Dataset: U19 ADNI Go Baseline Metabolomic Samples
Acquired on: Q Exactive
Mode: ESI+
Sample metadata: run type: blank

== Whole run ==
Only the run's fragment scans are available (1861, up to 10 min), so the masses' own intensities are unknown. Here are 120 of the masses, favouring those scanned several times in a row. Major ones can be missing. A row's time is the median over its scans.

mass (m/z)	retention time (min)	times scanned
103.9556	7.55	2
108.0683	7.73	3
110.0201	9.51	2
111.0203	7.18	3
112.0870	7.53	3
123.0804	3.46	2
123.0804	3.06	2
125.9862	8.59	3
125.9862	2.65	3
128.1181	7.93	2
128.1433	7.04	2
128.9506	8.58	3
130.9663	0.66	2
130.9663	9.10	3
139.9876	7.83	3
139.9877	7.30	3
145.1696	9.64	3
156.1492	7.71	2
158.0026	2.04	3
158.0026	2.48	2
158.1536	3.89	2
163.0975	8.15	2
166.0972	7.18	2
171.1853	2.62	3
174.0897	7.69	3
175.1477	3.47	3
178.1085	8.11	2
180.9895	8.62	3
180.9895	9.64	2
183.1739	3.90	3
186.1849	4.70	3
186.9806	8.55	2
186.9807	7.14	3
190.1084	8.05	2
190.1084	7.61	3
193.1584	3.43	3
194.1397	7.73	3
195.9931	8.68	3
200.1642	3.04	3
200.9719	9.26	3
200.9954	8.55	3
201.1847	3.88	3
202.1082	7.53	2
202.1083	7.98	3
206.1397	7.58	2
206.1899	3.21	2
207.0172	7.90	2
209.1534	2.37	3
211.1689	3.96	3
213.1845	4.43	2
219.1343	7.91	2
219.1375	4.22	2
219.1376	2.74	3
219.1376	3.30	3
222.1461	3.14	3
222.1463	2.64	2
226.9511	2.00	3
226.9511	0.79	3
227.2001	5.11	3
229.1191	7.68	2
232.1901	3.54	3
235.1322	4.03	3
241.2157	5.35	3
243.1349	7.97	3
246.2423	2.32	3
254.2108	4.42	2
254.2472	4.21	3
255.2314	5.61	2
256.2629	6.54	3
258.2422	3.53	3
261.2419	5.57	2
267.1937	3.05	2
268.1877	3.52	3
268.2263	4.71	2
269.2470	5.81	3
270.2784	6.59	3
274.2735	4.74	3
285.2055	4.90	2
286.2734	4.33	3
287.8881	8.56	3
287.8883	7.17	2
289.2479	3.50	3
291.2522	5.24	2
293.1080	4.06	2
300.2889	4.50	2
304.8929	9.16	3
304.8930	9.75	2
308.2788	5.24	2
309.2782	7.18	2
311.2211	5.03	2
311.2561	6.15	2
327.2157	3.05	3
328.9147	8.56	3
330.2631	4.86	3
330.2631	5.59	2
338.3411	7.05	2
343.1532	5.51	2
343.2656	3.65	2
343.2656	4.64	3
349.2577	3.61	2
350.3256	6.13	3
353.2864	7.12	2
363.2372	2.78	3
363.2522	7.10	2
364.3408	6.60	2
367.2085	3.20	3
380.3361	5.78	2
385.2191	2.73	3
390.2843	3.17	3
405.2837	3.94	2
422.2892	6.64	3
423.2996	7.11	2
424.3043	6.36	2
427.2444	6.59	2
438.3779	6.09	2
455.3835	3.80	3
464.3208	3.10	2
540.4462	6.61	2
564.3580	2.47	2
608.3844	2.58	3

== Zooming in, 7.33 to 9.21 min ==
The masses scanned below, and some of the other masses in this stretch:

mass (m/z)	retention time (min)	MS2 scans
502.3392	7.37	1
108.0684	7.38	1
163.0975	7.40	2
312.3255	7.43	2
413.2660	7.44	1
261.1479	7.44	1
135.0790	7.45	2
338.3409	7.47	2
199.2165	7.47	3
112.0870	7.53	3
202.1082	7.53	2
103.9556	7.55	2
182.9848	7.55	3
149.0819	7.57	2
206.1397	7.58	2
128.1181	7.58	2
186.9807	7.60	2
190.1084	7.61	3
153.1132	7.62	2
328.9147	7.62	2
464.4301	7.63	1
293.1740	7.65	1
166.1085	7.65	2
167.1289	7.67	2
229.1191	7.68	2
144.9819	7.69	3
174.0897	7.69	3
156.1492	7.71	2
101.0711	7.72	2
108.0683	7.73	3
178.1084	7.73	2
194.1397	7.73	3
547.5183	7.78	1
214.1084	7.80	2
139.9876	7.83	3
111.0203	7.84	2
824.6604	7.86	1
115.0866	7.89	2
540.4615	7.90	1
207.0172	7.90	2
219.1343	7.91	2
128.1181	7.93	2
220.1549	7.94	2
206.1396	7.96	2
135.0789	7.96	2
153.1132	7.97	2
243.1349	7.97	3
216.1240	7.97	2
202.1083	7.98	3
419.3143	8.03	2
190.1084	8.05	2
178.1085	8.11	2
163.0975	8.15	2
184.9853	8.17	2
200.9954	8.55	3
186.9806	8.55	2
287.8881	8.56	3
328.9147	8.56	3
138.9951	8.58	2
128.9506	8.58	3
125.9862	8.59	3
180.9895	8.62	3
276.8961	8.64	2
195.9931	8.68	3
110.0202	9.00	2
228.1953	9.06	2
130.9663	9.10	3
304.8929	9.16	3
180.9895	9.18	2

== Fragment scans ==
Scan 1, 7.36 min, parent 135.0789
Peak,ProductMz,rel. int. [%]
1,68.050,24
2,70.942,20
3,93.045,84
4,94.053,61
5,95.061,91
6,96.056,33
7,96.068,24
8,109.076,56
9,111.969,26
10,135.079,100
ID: Small ions: 96.056 C4H6N3+, 95.061 C5H7N2+, 93.045 C5H5N2+.

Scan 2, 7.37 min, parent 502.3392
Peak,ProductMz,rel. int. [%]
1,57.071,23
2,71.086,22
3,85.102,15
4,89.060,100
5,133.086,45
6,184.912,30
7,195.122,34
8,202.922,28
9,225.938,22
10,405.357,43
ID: [M+NH4]+ of C23H48O8S; a weak lead is CCCCCCCCCCCCCCCOCCOCCOCCOCCOS(=O)(=O)O or something close to it.
Assigned peaks:
  57.071 C4H9+
  71.086 C5H11+
  85.102 C6H13+
  89.060 C4H9O2+
  133.086 C6H13O3+
  195.122 C8H19O5+
  405.357 C23H49O5+ loss of H3NO3S

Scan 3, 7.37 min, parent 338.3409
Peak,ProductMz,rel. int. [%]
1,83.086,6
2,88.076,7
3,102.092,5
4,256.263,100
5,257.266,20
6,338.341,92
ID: Likely N-cyclohexylhexadecanamide, CCCCCCCCCCCCCCCC(=O)NC1CCCCC1 or a close isomer (C22H43NO, [M+H]+). Likely class: Fatty Acyls.
Assigned peaks:
  83.086 C6H11+
  88.076 C4H10NO+
  102.092 C5H12NO+
  256.263 C16H34NO+ loss of C6H10
  338.341 C22H44NO+ precursor

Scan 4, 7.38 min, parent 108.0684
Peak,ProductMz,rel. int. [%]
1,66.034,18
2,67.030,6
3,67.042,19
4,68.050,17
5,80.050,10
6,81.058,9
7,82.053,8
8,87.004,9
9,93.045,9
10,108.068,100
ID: Mass differences fit HCN to 81.058. Small ions: 93.045 C5H5N2+, 80.050 C5H6N+.

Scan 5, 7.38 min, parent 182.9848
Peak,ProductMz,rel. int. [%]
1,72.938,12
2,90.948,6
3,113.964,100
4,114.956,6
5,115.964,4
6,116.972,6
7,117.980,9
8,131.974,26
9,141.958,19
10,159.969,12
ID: Reads as inorganic or metal-containing ion.

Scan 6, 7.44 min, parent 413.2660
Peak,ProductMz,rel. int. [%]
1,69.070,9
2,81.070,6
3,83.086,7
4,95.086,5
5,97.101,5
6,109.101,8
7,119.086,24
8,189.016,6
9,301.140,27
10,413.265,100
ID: Ion formula probably C24H38NaO4+.
Assigned peaks:
  69.070 C5H9+
  81.070 C6H9+
  83.086 C6H11+
  95.086 C7H11+
  97.101 C7H13+
  109.101 C8H13+
  119.086 C9H11+
  189.016 C8H6NaO4+
  301.140 C16H22NaO4+ loss of C8H16
  413.265 C24H38NaO4+ precursor

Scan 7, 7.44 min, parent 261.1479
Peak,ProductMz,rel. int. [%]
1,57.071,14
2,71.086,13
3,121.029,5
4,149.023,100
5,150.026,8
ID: Tentatively MEHP, CCCCC(CC)COC(=O)c1ccccc1C(=O)O (C16H22O4, [M+H-H2O]+). Likely class: Benzene and substituted derivatives.
Assigned peaks:
  57.071 C4H9+
  71.086 C5H11+ loss of C11H10O3
  121.029 C7H5O2+ loss of C9H16O
  149.023 C8H5O3+ loss of C8H16
Possible structures for C16H22O4 [M+H-H2O]+ (probability):
  MEHP, CCCCC(CC)COC(=O)c1ccccc1C(=O)O (0.65)
  Octyl hydrogen phthalate, CCCCCCCCOC(=O)c1ccccc1C(=O)O (0.09)
  not listed (0.26)

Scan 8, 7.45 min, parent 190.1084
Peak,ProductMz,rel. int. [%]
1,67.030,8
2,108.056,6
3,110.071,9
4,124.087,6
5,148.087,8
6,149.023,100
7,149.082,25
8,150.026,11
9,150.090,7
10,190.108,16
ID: Composition C9H12N5+; not identified further. This scan alone may not settle the call. Much of the strong signal is not assigned to this ion.

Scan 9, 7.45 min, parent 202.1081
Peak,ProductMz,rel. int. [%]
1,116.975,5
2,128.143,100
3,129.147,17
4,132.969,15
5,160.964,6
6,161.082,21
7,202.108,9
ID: Composition C10H12N5+; not identified further. This scan alone may not settle the call. Much of the strong signal is not assigned to this ion.

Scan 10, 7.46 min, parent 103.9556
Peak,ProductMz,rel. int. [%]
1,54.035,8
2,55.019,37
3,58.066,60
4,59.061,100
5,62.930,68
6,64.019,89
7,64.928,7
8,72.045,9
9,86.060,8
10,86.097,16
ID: Unknown.

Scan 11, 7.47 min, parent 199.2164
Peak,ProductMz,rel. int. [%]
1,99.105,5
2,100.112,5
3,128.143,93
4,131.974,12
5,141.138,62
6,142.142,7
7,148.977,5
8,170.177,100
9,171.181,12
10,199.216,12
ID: Ion formula probably C12H27N2+.
Assigned peaks:
  100.112 C6H14N+ loss of C6H13N
  128.143 C8H18N+ loss of C4H9N
  141.138 C8H17N2+ loss of C4H10
  199.216 C12H27N2+ precursor

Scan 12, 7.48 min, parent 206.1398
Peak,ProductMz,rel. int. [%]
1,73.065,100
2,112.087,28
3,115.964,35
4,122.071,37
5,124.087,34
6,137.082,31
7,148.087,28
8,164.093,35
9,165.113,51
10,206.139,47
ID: Ion formula probably C10H16N5+.
Assigned peaks:
  112.087 C5H10N3+ loss of C5H6N2
  122.071 C6H8N3+ loss of C4H8N2
  124.087 C6H10N3+ loss of C4H6N2
  137.082 C6H9N4+ loss of C4H7N
  148.087 C8H10N3+ loss of C2H6N2
  164.093 C7H10N5+ loss of C3H6
  165.113 C8H13N4+ loss of C2H3N
  206.139 C10H16N5+ precursor

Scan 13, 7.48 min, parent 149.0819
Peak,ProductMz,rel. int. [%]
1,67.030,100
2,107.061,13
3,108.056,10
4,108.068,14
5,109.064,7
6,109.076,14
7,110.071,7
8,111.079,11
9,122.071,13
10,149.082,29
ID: Ion C7H9N4+, likely [M+H]+ of C7H8N4; structure open.
Assigned peaks:
  67.030 C3H3N2+ loss of C4H6N2
  107.061 C6H7N2+ loss of CH2N2
  108.056 C5H6N3+ loss of C2H3N
  108.068 C6H8N2+•
  109.076 C6H9N2+ loss of CN2
  110.071 C5H8N3+ loss of C2HN
  122.071 C6H8N3+ loss of HCN
  149.082 C7H9N4+ precursor
Possible structures for C7H8N4 [M+H]+ (probability):
  (2,6-dimethylpyrimidin-4-yl)cyanamide, Cc1cc(NC#N)nc(C)n1 (0.22)
  (4,6-Dimethylpyrimidin-2-yl)cyanamide, Cc1cc(C)nc(NC#N)n1 (0.14)
  5,7-dimethyl-[1,2,4]triazolo[1,5-a]pyrimidine, Cc1cc(C)n2ncnc2n1 (0.10)
  not listed (0.54)

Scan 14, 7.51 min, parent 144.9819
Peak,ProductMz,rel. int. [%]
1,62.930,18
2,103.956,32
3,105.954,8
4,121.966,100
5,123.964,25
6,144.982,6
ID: Reads as inorganic or metal-containing ion.

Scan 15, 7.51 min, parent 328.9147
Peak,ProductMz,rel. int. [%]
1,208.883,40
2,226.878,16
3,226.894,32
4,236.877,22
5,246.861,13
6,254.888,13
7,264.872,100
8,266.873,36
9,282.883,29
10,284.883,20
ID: Reads as inorganic or metal-containing ion.

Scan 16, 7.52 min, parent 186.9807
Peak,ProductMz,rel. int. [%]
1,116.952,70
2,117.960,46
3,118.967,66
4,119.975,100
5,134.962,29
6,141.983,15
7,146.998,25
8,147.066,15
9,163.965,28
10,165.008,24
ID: Reads as inorganic or metal-containing ion.

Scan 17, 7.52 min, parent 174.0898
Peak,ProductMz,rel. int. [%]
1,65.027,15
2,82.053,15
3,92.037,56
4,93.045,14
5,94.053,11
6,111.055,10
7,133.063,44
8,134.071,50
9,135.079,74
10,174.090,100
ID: Small ions: 134.071 C7H8N3+.

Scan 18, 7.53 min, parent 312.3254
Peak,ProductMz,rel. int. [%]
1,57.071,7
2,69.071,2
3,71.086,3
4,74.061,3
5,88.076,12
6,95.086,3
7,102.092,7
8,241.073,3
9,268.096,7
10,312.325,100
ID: [M+H]+ of C20H41NO; a weak lead is Icosanamide, CCCCCCCCCCCCCCCCCCCC(N)=O or something close to it.
Assigned peaks:
  57.071 C4H9+
  69.071 C5H9+
  71.086 C5H11+
  74.061 C3H8NO+
  88.076 C4H10NO+
  95.086 C7H11+
  102.092 C5H12NO+
  312.325 C20H42NO+ precursor

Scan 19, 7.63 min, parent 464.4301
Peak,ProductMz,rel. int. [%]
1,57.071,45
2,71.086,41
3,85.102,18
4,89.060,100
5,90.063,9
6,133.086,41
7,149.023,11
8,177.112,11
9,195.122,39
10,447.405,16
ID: [M+NH4]+ of C26H54O5; a weak lead is 2-[2-[2-(2-octadecoxyethoxy)ethoxy]ethoxy]ethanol, CCCCCCCCCCCCCCCCCCOCCOCCOCCOCCO or something close to it. Likely class: Organooxygen compounds.
Assigned peaks:
  57.071 C4H9+
  71.086 C5H11+
  85.102 C6H13+
  195.122 C8H19O5+
  447.405 C26H55O5+ loss of NH3
Possible structures for C26H54O5 [M+NH4]+ (probability):
  2-[2-[2-(2-octadecoxyethoxy)ethoxy]ethoxy]ethanol, CCCCCCCCCCCCCCCCCCOCCOCCOCCOCCO (0.42)
  not listed (0.58)

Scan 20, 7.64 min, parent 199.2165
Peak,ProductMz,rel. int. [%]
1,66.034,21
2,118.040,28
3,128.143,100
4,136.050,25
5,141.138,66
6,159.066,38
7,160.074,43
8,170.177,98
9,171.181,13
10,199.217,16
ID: Ion formula probably C12H27N2+. This scan alone may not settle the call.
Assigned peaks:
  128.143 C8H18N+ loss of C4H9N
  141.138 C8H17N2+ loss of C4H10
  199.217 C12H27N2+ precursor

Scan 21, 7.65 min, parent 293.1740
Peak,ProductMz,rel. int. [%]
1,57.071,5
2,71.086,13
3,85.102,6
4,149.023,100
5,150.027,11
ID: Ion C17H25O4+, likely [M+H]+ of C17H24O4; structure open. Likely class: Benzene and substituted derivatives.
Assigned peaks:
  57.071 C4H9+
  71.086 C5H11+
  85.102 C6H13+
  149.023 C8H5O3+ loss of C9H20O
Possible structures for C17H24O4 [M+H]+ (probability):
  monoisononyl phthalate, CC(C)CCCCCCOC(=O)c1ccccc1C(=O)O (0.18)
  2-nonoxycarbonylbenzoic acid, CCCCCCCCCOC(=O)c1ccccc1C(=O)O (0.17)
  not listed (0.65)

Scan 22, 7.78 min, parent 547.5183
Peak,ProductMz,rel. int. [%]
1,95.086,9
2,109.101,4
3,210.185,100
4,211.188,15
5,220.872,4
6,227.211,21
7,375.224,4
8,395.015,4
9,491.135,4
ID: Small ions: 95.086 C7H11+. Formula candidates: C35H67N2O2+ 0.49.

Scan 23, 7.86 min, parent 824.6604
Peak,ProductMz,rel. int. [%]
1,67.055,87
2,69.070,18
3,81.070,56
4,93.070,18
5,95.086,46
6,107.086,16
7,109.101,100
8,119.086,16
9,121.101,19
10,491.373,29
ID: Small ions: 119.086 C9H11+, 109.101 C8H13+, 107.086 C8H11+, 95.086 C7H11+, 93.070 C7H9+, 81.070 C6H9+.

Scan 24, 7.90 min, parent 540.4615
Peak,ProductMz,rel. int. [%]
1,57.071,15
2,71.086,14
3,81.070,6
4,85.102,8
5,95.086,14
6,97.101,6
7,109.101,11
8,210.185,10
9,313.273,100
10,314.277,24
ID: Ion formula probably C32H62NO5+.

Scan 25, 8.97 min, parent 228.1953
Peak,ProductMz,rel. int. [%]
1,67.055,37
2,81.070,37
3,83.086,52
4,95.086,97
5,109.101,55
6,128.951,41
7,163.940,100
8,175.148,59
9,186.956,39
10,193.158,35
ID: Composition C13H26NO2+; not identified further.
Assigned peaks:
  67.055 C5H7+ loss of C8H19NO2
  81.070 C6H9+ loss of C7H17NO2
  83.086 C6H11+ loss of C7H15NO2
  95.086 C7H11+ loss of C6H15NO2
  109.101 C8H13+ loss of C5H13NO2
  175.148 C13H19+ loss of 2 H2O + NH3
  193.158 C13H21O+ loss of H2O + NH3

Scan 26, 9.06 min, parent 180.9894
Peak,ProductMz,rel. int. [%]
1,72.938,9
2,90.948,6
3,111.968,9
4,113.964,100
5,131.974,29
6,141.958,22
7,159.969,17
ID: Reads as inorganic or metal-containing ion.

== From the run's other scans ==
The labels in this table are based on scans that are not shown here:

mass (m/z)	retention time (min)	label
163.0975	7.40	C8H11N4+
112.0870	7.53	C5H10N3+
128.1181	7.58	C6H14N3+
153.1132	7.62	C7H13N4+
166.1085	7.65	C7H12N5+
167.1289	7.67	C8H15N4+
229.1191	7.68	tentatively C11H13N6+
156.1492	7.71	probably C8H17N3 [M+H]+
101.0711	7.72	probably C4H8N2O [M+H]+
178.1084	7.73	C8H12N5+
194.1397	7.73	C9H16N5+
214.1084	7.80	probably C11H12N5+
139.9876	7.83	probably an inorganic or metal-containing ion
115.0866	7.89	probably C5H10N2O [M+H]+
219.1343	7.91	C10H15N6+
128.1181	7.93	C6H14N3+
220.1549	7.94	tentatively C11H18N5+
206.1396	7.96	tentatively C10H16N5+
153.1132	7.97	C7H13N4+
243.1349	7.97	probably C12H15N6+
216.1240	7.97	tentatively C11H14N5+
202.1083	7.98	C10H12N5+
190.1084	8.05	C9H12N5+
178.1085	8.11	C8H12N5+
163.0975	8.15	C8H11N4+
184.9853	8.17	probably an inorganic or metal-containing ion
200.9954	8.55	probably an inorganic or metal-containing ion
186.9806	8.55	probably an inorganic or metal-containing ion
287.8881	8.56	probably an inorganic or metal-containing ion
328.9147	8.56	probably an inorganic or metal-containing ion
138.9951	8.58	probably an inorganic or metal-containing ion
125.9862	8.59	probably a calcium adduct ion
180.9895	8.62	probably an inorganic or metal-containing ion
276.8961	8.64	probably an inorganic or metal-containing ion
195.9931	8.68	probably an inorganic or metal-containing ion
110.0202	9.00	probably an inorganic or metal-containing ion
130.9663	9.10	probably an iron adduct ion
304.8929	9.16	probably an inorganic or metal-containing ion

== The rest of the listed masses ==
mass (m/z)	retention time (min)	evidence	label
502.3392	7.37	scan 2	tentatively CCCCCCCCCCCCCCCOCCOCCOCCOCCOS(=O)(=O)O or an isomer, C23H48O8S [M+NH4]+, usually a lab contaminant
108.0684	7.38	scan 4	unlabelled
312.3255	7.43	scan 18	tentatively Icosanamide or an isomer, C20H41NO [M+H]+
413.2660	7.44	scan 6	tentatively C24H38NaO4+
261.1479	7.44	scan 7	tentatively MEHP, C16H22O4 [M+H-H2O]+, usually a lab contaminant
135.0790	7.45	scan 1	unlabelled
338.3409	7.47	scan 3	likely N-cyclohexylhexadecanamide or an isomer, C22H43NO [M+H]+, usually a lab contaminant
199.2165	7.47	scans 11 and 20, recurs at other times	tentatively C12H27N2+ (perhaps background, or a peak's tail)
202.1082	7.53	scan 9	probably C10H12N5+ (the spectrum may be mixed)
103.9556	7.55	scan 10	unlabelled
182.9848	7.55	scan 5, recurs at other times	probably an inorganic or metal-containing ion (perhaps background, or a peak's tail)
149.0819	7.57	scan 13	probably C7H8N4 [M+H]+
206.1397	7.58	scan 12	tentatively C10H16N5+
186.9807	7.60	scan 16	probably an inorganic or metal-containing ion
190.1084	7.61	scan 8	probably C9H12N5+ (the spectrum may be mixed)
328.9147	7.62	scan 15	probably an inorganic or metal-containing ion
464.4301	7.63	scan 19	tentatively 2-[2-[2-(2-octadecoxyethoxy)ethoxy]ethoxy]ethanol or an isomer, C26H54O5 [M+NH4]+, usually a lab contaminant
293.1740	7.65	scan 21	probably C17H24O4 [M+H]+
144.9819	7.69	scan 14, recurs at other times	probably an inorganic or metal-containing ion (perhaps background, or a peak's tail)
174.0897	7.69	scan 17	unlabelled
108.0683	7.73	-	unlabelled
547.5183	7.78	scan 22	unlabelled
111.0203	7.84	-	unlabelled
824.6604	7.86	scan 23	unlabelled
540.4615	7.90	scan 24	tentatively C32H62NO5+
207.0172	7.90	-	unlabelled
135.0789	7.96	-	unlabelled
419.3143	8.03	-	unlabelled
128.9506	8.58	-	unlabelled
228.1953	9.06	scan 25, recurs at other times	C13H26NO2+ (perhaps background, or a peak's tail)
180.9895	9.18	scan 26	probably an inorganic or metal-containing ion